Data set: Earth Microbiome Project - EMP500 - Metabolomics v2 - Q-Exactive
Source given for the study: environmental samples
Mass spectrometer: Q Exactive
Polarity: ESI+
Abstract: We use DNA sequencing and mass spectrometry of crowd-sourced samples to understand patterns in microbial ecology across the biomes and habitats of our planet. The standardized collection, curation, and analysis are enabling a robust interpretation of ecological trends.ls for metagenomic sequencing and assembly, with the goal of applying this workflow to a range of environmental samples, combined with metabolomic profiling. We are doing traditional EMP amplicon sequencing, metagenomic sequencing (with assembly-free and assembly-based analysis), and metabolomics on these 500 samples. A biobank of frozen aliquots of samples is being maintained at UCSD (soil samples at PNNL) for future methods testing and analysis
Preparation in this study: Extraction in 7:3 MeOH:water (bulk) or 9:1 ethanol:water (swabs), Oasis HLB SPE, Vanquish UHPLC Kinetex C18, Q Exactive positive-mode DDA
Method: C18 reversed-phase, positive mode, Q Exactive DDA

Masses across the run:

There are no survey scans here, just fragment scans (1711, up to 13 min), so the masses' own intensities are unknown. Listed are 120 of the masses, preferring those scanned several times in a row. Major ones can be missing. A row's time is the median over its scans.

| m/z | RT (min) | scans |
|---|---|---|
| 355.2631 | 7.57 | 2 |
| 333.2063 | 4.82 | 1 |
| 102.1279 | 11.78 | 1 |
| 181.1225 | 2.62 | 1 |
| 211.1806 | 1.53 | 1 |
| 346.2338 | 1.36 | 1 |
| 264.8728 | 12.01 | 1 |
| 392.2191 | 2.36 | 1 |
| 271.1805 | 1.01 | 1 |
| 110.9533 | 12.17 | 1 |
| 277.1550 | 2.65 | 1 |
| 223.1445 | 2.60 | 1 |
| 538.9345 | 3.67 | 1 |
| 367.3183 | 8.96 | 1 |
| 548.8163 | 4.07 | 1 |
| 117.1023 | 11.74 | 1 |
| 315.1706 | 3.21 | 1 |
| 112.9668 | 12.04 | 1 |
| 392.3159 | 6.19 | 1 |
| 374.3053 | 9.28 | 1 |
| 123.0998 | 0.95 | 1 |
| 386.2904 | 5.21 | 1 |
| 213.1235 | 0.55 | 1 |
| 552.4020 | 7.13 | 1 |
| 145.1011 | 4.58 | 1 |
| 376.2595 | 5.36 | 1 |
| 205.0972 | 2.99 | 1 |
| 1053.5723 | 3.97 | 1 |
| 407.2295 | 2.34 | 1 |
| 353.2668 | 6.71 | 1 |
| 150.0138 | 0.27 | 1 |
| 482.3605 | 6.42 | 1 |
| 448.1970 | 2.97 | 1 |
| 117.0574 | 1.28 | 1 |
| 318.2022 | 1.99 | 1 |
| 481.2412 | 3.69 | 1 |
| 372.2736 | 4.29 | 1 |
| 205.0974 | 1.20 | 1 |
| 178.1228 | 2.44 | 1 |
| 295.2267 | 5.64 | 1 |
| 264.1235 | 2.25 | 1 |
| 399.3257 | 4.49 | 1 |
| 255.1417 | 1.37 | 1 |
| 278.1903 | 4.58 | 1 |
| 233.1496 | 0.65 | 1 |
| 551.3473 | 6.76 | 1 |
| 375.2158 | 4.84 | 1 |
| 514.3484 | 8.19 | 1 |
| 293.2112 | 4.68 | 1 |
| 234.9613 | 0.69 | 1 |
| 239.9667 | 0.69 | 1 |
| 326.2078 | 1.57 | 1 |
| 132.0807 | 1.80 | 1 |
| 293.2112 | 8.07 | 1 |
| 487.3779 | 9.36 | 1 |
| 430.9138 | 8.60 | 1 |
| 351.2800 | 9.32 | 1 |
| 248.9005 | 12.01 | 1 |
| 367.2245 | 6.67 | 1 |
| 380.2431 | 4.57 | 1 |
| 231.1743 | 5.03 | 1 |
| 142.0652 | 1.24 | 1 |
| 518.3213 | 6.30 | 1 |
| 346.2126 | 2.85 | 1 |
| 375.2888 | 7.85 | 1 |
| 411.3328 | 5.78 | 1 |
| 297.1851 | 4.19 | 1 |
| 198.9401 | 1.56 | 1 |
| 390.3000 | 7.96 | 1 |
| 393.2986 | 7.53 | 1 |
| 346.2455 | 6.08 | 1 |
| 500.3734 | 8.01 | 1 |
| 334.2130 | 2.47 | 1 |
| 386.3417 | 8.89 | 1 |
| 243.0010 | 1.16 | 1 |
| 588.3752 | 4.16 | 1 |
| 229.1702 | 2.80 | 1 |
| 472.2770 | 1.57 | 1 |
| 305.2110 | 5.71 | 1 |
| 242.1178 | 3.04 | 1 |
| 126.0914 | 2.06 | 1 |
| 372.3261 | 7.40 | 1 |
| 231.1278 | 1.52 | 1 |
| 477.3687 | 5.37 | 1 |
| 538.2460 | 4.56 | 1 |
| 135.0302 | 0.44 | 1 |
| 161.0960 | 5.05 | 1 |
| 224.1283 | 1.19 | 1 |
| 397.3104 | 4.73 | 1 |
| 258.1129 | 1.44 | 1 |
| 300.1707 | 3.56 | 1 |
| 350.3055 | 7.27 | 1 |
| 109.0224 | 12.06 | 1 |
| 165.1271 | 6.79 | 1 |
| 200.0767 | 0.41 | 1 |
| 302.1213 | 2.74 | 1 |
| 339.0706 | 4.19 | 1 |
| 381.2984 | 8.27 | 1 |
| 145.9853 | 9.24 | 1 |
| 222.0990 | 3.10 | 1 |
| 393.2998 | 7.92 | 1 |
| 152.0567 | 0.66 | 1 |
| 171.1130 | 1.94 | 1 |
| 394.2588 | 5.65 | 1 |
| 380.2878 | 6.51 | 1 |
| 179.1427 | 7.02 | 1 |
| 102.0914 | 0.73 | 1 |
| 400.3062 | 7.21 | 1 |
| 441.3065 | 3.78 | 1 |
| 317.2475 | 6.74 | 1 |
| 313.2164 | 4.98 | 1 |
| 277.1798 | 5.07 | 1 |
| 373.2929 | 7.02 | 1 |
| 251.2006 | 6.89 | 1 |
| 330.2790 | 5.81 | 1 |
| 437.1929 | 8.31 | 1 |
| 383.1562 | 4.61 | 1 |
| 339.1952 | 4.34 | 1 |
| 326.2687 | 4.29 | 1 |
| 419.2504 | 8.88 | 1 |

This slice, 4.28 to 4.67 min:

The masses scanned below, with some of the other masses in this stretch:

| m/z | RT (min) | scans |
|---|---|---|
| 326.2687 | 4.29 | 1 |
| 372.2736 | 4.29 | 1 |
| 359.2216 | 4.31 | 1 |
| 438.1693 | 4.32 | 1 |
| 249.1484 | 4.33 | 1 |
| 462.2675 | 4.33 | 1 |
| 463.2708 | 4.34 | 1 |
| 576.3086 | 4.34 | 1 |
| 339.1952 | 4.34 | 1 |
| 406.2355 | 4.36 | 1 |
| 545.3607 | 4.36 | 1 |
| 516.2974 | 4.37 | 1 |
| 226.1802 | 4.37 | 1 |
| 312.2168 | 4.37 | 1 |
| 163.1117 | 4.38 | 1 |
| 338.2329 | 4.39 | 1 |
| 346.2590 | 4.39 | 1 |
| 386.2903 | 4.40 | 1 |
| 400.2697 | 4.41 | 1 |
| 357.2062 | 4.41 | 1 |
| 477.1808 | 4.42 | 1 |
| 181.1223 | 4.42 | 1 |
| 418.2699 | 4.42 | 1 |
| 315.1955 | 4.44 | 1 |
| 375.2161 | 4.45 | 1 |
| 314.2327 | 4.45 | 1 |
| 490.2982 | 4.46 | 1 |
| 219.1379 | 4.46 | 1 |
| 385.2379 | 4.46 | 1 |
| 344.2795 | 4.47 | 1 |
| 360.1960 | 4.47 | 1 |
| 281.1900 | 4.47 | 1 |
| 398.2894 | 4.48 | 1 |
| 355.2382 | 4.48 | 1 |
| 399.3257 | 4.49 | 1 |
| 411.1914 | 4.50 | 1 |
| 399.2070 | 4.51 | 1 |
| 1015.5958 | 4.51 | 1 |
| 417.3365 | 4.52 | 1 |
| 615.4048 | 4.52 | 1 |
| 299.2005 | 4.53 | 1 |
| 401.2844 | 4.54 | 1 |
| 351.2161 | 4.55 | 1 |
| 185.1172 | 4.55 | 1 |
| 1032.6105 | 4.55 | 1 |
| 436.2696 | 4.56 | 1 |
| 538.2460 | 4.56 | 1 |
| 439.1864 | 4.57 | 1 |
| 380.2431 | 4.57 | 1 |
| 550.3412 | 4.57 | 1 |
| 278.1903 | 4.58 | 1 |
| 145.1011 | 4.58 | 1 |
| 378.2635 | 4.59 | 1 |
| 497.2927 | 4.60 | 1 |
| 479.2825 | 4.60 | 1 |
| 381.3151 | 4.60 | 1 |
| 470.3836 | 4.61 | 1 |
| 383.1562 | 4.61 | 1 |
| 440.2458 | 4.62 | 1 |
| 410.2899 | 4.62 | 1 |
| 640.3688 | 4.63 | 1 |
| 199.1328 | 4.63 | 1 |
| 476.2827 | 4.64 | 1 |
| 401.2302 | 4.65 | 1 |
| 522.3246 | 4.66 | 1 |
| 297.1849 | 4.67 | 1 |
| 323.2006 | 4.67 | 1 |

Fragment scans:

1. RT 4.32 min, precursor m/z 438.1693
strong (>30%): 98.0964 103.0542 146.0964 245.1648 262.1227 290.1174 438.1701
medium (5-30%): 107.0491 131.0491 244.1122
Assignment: Candidate ion formulas, none certain: C20H28N3O6S+ 0.75. The first would be C20H27N3O6S as [M+H]+. Under C20H28N3O6S+: fragment formulas: 245.1648 C15H21N2O+, 146.0964 C10H12N+, 131.0491 C9H7O+, 107.0491 C7H7O+, 103.0542 C8H7+, 98.0964 C6H12N+.

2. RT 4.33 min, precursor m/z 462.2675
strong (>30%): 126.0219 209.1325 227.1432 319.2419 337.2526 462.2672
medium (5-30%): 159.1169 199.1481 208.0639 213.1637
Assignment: Best ion formula, uncertain: C26H40NO4S+.
Peaks:
126.0219 C2H8NO3S+
159.1169 C12H15+
199.1481 C15H19+
208.0639 C7H14NO4S+
209.1325 C16H17+
213.1637 C16H21+
227.1432 C16H19O+
319.2419 C24H31+
337.2526 C24H33O+
462.2672 precursor

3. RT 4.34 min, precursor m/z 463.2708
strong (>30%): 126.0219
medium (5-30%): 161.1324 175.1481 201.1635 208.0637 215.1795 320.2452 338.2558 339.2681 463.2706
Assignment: By mass alone: 161.1324 C12H17+.

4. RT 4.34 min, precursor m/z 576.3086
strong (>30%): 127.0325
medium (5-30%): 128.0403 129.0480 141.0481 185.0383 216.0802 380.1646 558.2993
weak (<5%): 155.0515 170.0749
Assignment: Precursor loses H2O to 558.2993. Candidate ion formulas, none certain: C30H46N3O6S+ 0.14.

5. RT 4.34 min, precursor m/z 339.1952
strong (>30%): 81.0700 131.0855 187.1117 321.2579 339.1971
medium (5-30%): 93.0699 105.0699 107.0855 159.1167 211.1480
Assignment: Best ion formula, uncertain: C22H27O3+. A better scan would help confirm this.
Peaks:
81.0700 C6H9+
93.0699 C7H9+
105.0699 C8H9+
107.0855 C8H11+
131.0855 C10H11+
159.1167 C12H15+
187.1117 C13H15O+
211.1480 C16H19+
339.1971 precursor

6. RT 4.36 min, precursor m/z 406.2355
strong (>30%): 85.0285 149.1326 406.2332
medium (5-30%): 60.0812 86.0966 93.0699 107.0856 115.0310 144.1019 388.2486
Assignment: By mass alone: 149.1326 C11H17+, 144.1019 C7H14NO2+, 107.0856 C8H11+, 93.0699 C7H9+, 86.0966 C5H12N+, 85.0285 C4H5O2+, 60.0812 C3H10N+. Commonly read as 85.0285 (the acylcarnitine marker), though other structures fit. Candidate ion formulas, none certain: C19H37NO6P+ 0.23.

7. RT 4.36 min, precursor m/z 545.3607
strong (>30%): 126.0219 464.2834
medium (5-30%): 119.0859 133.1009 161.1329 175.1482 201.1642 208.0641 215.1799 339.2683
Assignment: C28H53N2O6S+; most likely C28H49NO6S as [M+NH4]+. No structure assigned.
Peaks:
119.0859 C9H11+
126.0219 C2H8NO3S+
133.1009 C10H13+
161.1329 C12H17+
175.1482 C13H19+
201.1642 C15H21+
208.0641 C7H14NO4S+
215.1799 C16H23+
464.2834 C26H42NO4S+
Ranked candidates for C28H49NO6S [M+NH4]+:
CCOC1CCC2(C)C(C1)CC(O)C1C2CCC2(C)C(C(C)CCC(=O)NCCS(=O)(=O)O)CCC12 (0.07)
CCOC1CC2CC(O)CCC2(C)C2CCC3(C)C(C(C)CCC(=O)NCCS(=O)(=O)O)CCC3C12 (0.06)
CCOS(=O)(=O)CCNC(=O)CCC(C)C1CCC2C3C(O)CC4CC(O)CCC4(C)C3CCC12C (0.05)
COC1CCC2(C)C(C1)CC(OC)C1C2CCC2(C)C(C(C)CCC(=O)NCCS(=O)(=O)O)CCC12 (0.03)
other (0.79)

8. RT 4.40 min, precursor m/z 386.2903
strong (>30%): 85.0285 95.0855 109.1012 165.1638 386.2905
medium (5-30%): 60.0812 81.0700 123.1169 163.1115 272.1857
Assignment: Fragments are those of a acylcarnitine. Mass fits CAR 14:1;O, C21H39NO5, as [M+H]+. The places of the oxygens and of any double bond are not determined.
Peaks:
60.0812 C3H10N+
81.0700 C6H9+
85.0285 C4H5O2+
95.0855 C7H11+
109.1012 C8H13+
123.1169 C9H15+
163.1115 C11H15O+
165.1638 C12H21+
272.1857 C14H26NO4+
386.2905 precursor

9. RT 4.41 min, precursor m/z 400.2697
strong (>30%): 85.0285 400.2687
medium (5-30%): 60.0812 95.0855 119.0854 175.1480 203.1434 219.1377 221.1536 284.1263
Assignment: Lipid: CAR 14:2;O2 (C21H37NO6, [M+H]+).
Peaks:
60.0812 C3H10N+
85.0285 C4H5O2+
95.0855 C7H11+
119.0854 C9H11+
175.1480 C13H19+
203.1434 C14H19O+
219.1377 C14H19O2+
221.1536 C14H21O2+
284.1263 C14H20O6+•
400.2687 precursor

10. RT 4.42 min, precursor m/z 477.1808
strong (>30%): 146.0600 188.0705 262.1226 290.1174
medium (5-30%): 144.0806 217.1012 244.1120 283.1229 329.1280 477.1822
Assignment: Best ion formula, uncertain: C30H25N2O4+.
Peaks:
144.0806 C10H10N+
146.0600 C9H8NO+
188.0705 C11H10NO2+
217.1012 C17H13+
244.1120 C18H14N+
262.1226 C18H16NO+
283.1229 C20H15N2+
290.1174 C19H16NO2+
329.1280 C21H17N2O2+
477.1822 precursor

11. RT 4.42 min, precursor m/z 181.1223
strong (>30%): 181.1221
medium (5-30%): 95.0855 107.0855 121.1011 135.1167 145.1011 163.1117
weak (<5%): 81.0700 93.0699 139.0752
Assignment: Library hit: Dihydroactinidiolide; C11H16O2; [M+H]+; CC1(C)CCCC2(C)OC(=O)C=C12. No standard was run, so an isomer is possible.
Peaks:
81.0700 C6H9+
93.0699 C7H9+
95.0855 C7H11+
107.0855 C8H11+
121.1011 C9H13+
135.1167 C10H15+
139.0752 C8H11O2+
145.1011 C11H13+
163.1117 C11H15O+
181.1221 precursor

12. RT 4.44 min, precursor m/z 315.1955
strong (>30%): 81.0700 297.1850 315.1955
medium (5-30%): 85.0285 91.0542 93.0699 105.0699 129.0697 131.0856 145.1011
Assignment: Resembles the [M+H-H2O]+ spectrum of FA 20:5;O (m/z 301.2162); the precursor differs by +O -H2. Ion formula C20H27O3+. The formula is firmer than the structure.
Peaks:
81.0700 C6H9+
91.0542 C7H7+
93.0699 C7H9+
105.0699 C8H9+
129.0697 C10H9+
131.0856 C10H11+
145.1011 C11H13+
297.1850 C20H25O2+
315.1955 precursor

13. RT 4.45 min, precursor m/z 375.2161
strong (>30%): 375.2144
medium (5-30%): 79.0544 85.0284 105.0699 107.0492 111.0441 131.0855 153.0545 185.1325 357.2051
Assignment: Composition C22H31O5+; not identified further.
Peaks:
79.0544 C6H7+
85.0284 C4H5O2+
105.0699 C8H9+
107.0492 C7H7O+
111.0441 C6H7O2+
131.0855 C10H11+
153.0545 C8H9O3+
185.1325 C14H17+
357.2051 C22H29O4+
375.2144 precursor

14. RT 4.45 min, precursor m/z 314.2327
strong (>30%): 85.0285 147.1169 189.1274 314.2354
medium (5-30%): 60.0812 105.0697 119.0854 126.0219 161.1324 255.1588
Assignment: Lipid: CAR 10:1 (C17H31NO4, [M+H]+). Double-bond position and branching are not determined.
Peaks:
60.0812 C3H10N+
85.0285 C4H5O2+
105.0697 C8H9+
119.0854 C9H11+
147.1169 C11H15+
161.1324 C12H17+
255.1588 C14H23O4+
314.2354 precursor

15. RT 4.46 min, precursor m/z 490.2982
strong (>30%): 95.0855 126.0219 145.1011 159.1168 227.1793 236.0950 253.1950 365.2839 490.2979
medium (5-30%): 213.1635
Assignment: C28H44NO4S+; most likely C28H47NO6S as [M+H-2H2O]+. No structure assigned.
Peaks:
95.0855 C7H11+
126.0219 C2H8NO3S+
145.1011 C11H13+
159.1168 C12H15+
213.1635 C16H21+
227.1793 C17H23+
236.0950 C9H18NO4S+
253.1950 C19H25+
365.2839 C26H37O+
490.2979 precursor
Ranked candidates for C28H47NO6S [M+H-2H2O]+:
CC(C=CC(C)C1CCC2C3C(O)CC4CC(O)CCC4(C)C3CCC12C)C(=O)NCCS(=O)(=O)O (in silico) (0.14)
other (0.86)

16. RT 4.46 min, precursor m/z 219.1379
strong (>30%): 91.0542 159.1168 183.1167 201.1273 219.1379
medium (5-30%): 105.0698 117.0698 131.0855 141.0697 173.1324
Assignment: Composition C14H19O2+; not identified further.
Peaks:
91.0542 C7H7+
105.0698 C8H9+
117.0698 C9H9+
131.0855 C10H11+
141.0697 C11H9+
159.1168 C12H15+
173.1324 C13H17+
183.1167 C14H15+
201.1273 C14H17O+
219.1379 precursor

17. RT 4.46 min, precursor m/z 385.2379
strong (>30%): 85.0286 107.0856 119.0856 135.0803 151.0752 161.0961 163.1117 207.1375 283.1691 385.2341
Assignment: Level 4: C24H33O4+.
Peaks:
85.0286 C4H5O2+
107.0856 C8H11+
119.0856 C9H11+
135.0803 C9H11O+
151.0752 C9H11O2+
161.0961 C11H13O+
163.1117 C11H15O+
207.1375 C13H19O2+
283.1691 C19H23O2+
385.2341 precursor

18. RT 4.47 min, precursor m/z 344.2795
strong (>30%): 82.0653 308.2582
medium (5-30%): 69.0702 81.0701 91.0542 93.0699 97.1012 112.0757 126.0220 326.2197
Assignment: Composition C19H38NO4+; not identified further.
Peaks:
69.0702 C5H9+
81.0701 C6H9+
82.0653 C5H8N+
91.0542 C7H7+
93.0699 C7H9+
97.1012 C7H13+
112.0757 C6H10NO+
308.2582 C19H34NO2+

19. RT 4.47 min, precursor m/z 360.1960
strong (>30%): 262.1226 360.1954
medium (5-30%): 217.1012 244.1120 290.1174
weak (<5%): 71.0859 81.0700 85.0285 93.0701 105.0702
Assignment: Best ion formula, uncertain: C24H26NO2+.
Peaks:
85.0285 C4H5O2+
217.1012 C17H13+
244.1120 C18H14N+
262.1226 C18H16NO+
290.1174 C19H16NO2+
360.1954 precursor

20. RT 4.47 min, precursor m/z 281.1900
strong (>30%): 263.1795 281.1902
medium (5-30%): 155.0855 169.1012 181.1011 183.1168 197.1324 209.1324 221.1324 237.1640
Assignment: Composition C20H25O+; not identified further.
Peaks:
155.0855 C12H11+
169.1012 C13H13+
181.1011 C14H13+
183.1168 C14H15+
197.1324 C15H17+
209.1324 C16H17+
221.1324 C17H17+
237.1640 C18H21+
263.1795 C20H23+
281.1902 precursor

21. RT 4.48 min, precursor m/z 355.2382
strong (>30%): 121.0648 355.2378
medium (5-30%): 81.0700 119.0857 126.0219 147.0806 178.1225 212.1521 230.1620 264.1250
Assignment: Best ion formula, uncertain: C22H31N2O2+.
Peaks:
81.0700 C6H9+
119.0857 C9H11+
121.0648 C8H9O+
147.0806 C10H11O+
178.1225 C11H16NO+
355.2378 precursor

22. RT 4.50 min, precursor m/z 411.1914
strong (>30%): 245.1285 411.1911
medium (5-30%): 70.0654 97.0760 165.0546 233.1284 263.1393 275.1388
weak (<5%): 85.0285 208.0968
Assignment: Composition C23H27N2O5+; not identified further.
Peaks:
70.0654 C4H8N+
85.0285 C4H5O2+
97.0760 C5H9N2+
165.0546 C9H9O3+
208.0968 C11H14NO3+
233.1284 C13H17N2O2+
245.1285 C14H17N2O2+
263.1393 C14H19N2O3+
275.1388 C15H19N2O3+
411.1911 precursor

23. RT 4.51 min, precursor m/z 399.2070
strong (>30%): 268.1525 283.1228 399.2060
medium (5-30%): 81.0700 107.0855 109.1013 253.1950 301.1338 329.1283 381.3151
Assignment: By mass alone: 109.1013 C8H13+, 107.0855 C8H11+, 81.0700 C6H9+.

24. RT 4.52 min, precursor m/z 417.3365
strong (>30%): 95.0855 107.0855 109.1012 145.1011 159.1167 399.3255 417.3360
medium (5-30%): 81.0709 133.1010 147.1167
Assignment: Composition C27H45O3+; not identified further. Class: Steroids and steroid derivatives.
Peaks:
95.0855 C7H11+
107.0855 C8H11+
109.1012 C8H13+
133.1010 C10H13+
145.1011 C11H13+
147.1167 C11H15+
159.1167 C12H15+
399.3255 C27H43O2+
417.3360 precursor

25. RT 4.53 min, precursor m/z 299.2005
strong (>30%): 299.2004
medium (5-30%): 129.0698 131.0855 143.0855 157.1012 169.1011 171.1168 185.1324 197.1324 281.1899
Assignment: Composition C20H27O2+; not identified further.
Peaks:
129.0698 C10H9+
131.0855 C10H11+
143.0855 C11H11+
157.1012 C12H13+
169.1011 C13H13+
171.1168 C13H15+
185.1324 C14H17+
197.1324 C15H17+
281.1899 C20H25O+
299.2004 precursor

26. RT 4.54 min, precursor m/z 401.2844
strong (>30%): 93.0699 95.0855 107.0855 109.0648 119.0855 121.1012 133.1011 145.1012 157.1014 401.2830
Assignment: Best ion formula, uncertain: C29H37O+. This ion alone may not settle the call.
Peaks:
93.0699 C7H9+
95.0855 C7H11+
107.0855 C8H11+
109.0648 C7H9O+
119.0855 C9H11+
121.1012 C9H13+
133.1011 C10H13+
145.1012 C11H13+
157.1014 C12H13+
401.2830 precursor

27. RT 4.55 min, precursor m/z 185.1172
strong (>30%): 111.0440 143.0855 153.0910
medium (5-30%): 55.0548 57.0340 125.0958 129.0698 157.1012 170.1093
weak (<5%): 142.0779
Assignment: C10H17O3+; most likely C10H16O3 as [M+H]+. No structure assigned.
Peaks:
55.0548 C4H7+
57.0340 C3H5O+
111.0440 C6H7O2+
125.0958 C8H13O+
153.0910 C9H13O2+
Ranked candidates for C10H16O3 [M+H]+:
methyl 2-oxo-5-propan-2-ylcyclopentane-1-carboxylate, COC(=O)C1C(=O)CCC1C(C)C (0.07)
1-(3,4-dihydro-2H-pyran-5-yl)-4-methoxybutan-1-one, COCCCC(=O)C1=COCCC1 (0.04)
other (0.89)

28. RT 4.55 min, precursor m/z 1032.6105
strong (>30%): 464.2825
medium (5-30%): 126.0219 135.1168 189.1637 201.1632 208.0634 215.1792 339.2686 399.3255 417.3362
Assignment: By mass alone: 135.1168 C10H15+.

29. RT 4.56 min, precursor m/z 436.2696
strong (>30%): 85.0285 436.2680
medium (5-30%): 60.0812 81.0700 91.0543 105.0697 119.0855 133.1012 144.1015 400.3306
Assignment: Best ion formula, uncertain: C24H38NO6+.
Peaks:
60.0812 C3H10N+
81.0700 C6H9+
85.0285 C4H5O2+
91.0543 C7H7+
105.0697 C8H9+
119.0855 C9H11+
133.1012 C10H13+
144.1015 C7H14NO2+
436.2680 precursor

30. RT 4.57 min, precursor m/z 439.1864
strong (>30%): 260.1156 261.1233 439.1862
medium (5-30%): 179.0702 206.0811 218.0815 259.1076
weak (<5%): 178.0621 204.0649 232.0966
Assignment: Best ion formula, uncertain: C24H27N2O6+.
Peaks:
179.0702 C10H11O3+
204.0649 C11H10NO3+
206.0811 C11H12NO3+
218.0815 C12H12NO3+
232.0966 C13H14NO3+
259.1076 C14H15N2O3+
260.1156 C14H16N2O3+•
261.1233 C14H17N2O3+
439.1862 precursor

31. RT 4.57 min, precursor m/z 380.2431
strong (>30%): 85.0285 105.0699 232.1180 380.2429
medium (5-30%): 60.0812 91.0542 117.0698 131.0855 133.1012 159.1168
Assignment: CAR 14:4;O, C21H33NO5, [M+H]+; acylcarnitine by its class-specific fragments. The places of the oxygens and of any double bond are not determined.
Peaks:
60.0812 C3H10N+
85.0285 C4H5O2+
91.0542 C7H7+
105.0699 C8H9+
117.0698 C9H9+
131.0855 C10H11+
133.1012 C10H13+
159.1168 C12H15+
232.1180 C10H18NO5+
380.2429 precursor

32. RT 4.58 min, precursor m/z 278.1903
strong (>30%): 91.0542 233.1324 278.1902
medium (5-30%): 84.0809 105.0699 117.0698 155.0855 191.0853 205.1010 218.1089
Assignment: Level 2: Amitriptyline | C20H23N | [M+H]+ | CN(C)CCC=C1c2ccccc2CCc2ccccc21 Stereochemistry is not determined. Class: Benzenoids > Dibenzocycloheptenes.
Peaks:
84.0809 C5H10N+
91.0542 C7H7+ benzyl/tropylium
105.0699 C8H9+
117.0698 C9H9+
155.0855 C12H11+
191.0853 C15H11+
205.1010 C16H13+ (piece *C=C1c2ccccc2CCc2ccccc21)
218.1089 C17H14+•
233.1324 C18H17+
278.1902 precursor

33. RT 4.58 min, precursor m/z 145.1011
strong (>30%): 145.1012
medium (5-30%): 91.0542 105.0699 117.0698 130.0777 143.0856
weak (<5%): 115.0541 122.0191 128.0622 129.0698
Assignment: Composition C11H13+; not identified further. May be an in-source fragment.
Peaks:
91.0542 C7H7+
105.0699 C8H9+
115.0541 C9H7+
117.0698 C9H9+
129.0698 C10H9+
130.0777 C10H10+•
145.1012 precursor

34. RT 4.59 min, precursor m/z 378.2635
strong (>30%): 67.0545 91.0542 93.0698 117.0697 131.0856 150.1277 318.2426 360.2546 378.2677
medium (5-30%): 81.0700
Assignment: Precursor loses C2H4O2 to 318.2426. By mass alone: 150.1277 C10H16N+, 131.0856 C10H11+, 117.0697 C9H9+, 93.0698 C7H9+, 91.0542 C7H7+, 81.0700 C6H9+, 67.0545 C5H7+. Commonly read as 91.0542 (benzyl or tropylium), though other structures fit.

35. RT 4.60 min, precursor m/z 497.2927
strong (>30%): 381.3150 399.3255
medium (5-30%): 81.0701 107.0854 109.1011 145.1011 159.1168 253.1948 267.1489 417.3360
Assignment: Composition C27H45O6S+; not identified further. Class: Steroids and steroid derivatives.
Peaks:
81.0701 C6H9+
107.0854 C8H11+
109.1011 C8H13+
145.1011 C11H13+
159.1168 C12H15+
253.1948 C19H25+
399.3255 C27H43O2+
417.3360 C27H45O3+

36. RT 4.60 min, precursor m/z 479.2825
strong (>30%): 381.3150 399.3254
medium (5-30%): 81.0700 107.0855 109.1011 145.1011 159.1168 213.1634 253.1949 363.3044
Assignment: Composition C27H43O5S+; not identified further. Class: Steroids and steroid derivatives.
Peaks:
81.0700 C6H9+
107.0855 C8H11+
109.1011 C8H13+
145.1011 C11H13+
159.1168 C12H15+
213.1634 C16H21+
253.1949 C19H25+
381.3150 C27H41O+
399.3254 C27H43O2+

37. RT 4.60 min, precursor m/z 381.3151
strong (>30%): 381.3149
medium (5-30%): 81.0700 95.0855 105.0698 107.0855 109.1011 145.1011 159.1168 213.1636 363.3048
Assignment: Composition C27H41O+; not identified further. Class: Steroids and steroid derivatives.
Peaks:
81.0700 C6H9+
95.0855 C7H11+
105.0698 C8H9+
107.0855 C8H11+
109.1011 C8H13+
145.1011 C11H13+
159.1168 C12H15+
213.1636 C16H21+
363.3048 C27H39+
381.3149 precursor

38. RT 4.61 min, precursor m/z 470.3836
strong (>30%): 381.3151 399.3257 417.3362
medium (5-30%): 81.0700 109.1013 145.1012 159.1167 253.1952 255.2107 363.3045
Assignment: Composition C27H52NO5+; not identified further. Class: Steroids and steroid derivatives.
Peaks:
81.0700 C6H9+
109.1013 C8H13+
145.1012 C11H13+
159.1167 C12H15+
253.1952 C19H25+
255.2107 C19H27+
381.3151 C27H41O+
399.3257 C27H43O2+
417.3362 C27H45O3+

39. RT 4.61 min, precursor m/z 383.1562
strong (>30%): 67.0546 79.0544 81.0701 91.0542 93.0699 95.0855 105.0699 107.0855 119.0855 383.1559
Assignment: By mass alone: 119.0855 C9H11+, 107.0855 C8H11+, 105.0699 C8H9+, 95.0855 C7H11+, 93.0699 C7H9+, 91.0542 C7H7+, 81.0701 C6H9+, 79.0544 C6H7+, 67.0546 C5H7+. Commonly read as 91.0542 (benzyl or tropylium), though other structures fit. Candidate ion formulas, none certain: C16H23N4O7+ 0.49.

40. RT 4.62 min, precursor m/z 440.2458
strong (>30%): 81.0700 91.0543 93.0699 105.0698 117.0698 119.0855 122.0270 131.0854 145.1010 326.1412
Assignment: [M+H]+ of C23H37NO5S; a weak lead is LTE4, CCCCCC=CCC=CC=CC=CC(SCC(N)C(=O)O)C(O)CCCC(=O)O or something close to it.
Peaks:
81.0700 C6H9+
91.0543 C7H7+
93.0699 C7H9+
105.0698 C8H9+
117.0698 C9H9+
119.0855 C9H11+
122.0270 C3H8NO2S+
131.0854 C10H11+
145.1010 C11H13+
326.1412 C16H24NO4S+

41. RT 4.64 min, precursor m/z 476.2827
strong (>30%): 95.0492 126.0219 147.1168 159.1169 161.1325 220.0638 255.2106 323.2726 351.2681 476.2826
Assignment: C27H42NO4S+; most likely C27H45NO6S as [M+H-2H2O]+. No structure assigned.
Peaks:
95.0492 C6H7O+
126.0219 C2H8NO3S+
147.1168 C11H15+
159.1169 C12H15+
161.1325 C12H17+
220.0638 C8H14NO4S+
255.2106 C19H27+
323.2726 C24H35+
351.2681 C25H35O+
476.2826 precursor
Ranked candidates for C27H45NO6S [M+H-2H2O]+:
CC(C1CC1C(=O)NCCS(=O)(=O)O)C1CCC2C3C(O)CC4CC(O)CCC4(C)C3CCC12C (0.45)
CC(C=CCC(=O)NCCS(=O)(=O)O)C1CCC2C3C(O)CC4CC(O)CCC4(C)C3CCC12C (in silico) (0.04)
other (0.51)

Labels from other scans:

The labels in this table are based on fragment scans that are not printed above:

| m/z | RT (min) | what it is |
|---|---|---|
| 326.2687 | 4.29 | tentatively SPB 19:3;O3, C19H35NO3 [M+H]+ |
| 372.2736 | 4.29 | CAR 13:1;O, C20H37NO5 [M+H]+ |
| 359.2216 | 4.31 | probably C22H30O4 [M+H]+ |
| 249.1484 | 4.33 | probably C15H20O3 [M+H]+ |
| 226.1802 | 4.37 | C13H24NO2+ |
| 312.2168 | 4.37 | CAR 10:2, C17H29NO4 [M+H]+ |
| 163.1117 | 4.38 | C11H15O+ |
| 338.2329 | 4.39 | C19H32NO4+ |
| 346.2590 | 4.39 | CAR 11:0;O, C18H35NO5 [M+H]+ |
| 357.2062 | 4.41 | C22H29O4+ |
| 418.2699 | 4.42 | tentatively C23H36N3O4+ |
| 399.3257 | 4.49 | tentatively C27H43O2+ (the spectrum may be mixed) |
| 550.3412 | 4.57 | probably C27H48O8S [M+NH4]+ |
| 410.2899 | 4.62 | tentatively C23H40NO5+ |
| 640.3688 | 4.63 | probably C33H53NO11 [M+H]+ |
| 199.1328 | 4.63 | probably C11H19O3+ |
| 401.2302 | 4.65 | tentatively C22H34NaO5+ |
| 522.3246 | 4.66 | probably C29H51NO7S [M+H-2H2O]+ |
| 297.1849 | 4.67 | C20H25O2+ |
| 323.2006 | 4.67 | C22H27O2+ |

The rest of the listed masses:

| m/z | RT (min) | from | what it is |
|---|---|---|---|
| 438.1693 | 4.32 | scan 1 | unlabelled |
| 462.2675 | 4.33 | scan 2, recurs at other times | tentatively C26H40NO4S+ (perhaps background, or a peak's tail) |
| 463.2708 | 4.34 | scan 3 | unlabelled |
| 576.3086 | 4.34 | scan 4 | unlabelled |
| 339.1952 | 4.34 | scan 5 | tentatively C22H27O3+ |
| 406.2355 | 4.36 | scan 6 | unlabelled |
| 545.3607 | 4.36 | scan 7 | probably C28H49NO6S [M+NH4]+ |
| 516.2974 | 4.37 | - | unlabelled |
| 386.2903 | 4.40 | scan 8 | CAR 14:1;O, C21H39NO5 [M+H]+ |
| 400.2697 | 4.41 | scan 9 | CAR 14:2;O2, C21H37NO6 [M+H]+ |
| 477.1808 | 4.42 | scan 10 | tentatively C30H25N2O4+ |
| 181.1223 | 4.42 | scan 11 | putatively Dihydroactinidiolide, C11H16O2 [M+H]+ |
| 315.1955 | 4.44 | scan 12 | C20H27O3+ |
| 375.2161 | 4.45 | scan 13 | C22H31O5+ |
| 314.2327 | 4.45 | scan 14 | CAR 10:1, C17H31NO4 [M+H]+ |
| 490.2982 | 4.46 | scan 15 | probably C28H47NO6S [M+H-2H2O]+ |
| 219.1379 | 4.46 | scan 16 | C14H19O2+ |
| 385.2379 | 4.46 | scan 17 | C24H33O4+ |
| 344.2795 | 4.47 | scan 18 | C19H38NO4+ |
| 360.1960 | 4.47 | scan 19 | tentatively C24H26NO2+ |
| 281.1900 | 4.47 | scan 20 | C20H25O+ |
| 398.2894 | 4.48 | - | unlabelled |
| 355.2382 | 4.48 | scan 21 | tentatively C22H31N2O2+ |
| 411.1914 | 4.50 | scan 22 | C23H27N2O5+ |
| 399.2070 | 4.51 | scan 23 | unlabelled |
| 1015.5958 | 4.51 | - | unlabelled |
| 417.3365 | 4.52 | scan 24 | C27H45O3+ |
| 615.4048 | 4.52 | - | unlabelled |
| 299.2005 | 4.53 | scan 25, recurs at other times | C20H27O2+ (perhaps background, or a peak's tail) |
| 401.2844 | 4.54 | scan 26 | tentatively C29H37O+ |
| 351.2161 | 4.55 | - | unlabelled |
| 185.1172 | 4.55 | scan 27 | probably C10H16O3 [M+H]+ |
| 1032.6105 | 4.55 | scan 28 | unlabelled |
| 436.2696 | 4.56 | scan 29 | tentatively C24H38NO6+ |
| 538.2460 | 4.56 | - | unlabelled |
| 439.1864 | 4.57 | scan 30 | tentatively C24H27N2O6+ |
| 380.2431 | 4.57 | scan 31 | CAR 14:4;O, C21H33NO5 [M+H]+ |
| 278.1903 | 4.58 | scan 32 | putatively Amitriptyline, C20H23N [M+H]+ |
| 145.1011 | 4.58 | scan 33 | C11H13+ |
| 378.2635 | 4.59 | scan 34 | unlabelled |
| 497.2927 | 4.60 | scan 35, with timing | probably [M+H-2H2O]+ of the molecule that gives 550.3412 (C27H48O8S) |
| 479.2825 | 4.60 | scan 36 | C27H43O5S+ |
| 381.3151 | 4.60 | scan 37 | C27H41O+ |
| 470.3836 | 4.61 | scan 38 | C27H52NO5+ |
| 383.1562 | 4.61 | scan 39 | unlabelled |
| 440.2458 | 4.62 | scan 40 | tentatively LTE4 or an isomer, C23H37NO5S [M+H]+ |
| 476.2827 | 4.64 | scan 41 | probably C27H45NO6S [M+H-2H2O]+ |

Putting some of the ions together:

- At 4.57 min, 2 masses probably come from one molecule, C27H48O8S: 550.3412 [M+NH4]+ and 497.2927 [M+H-2H2O]+.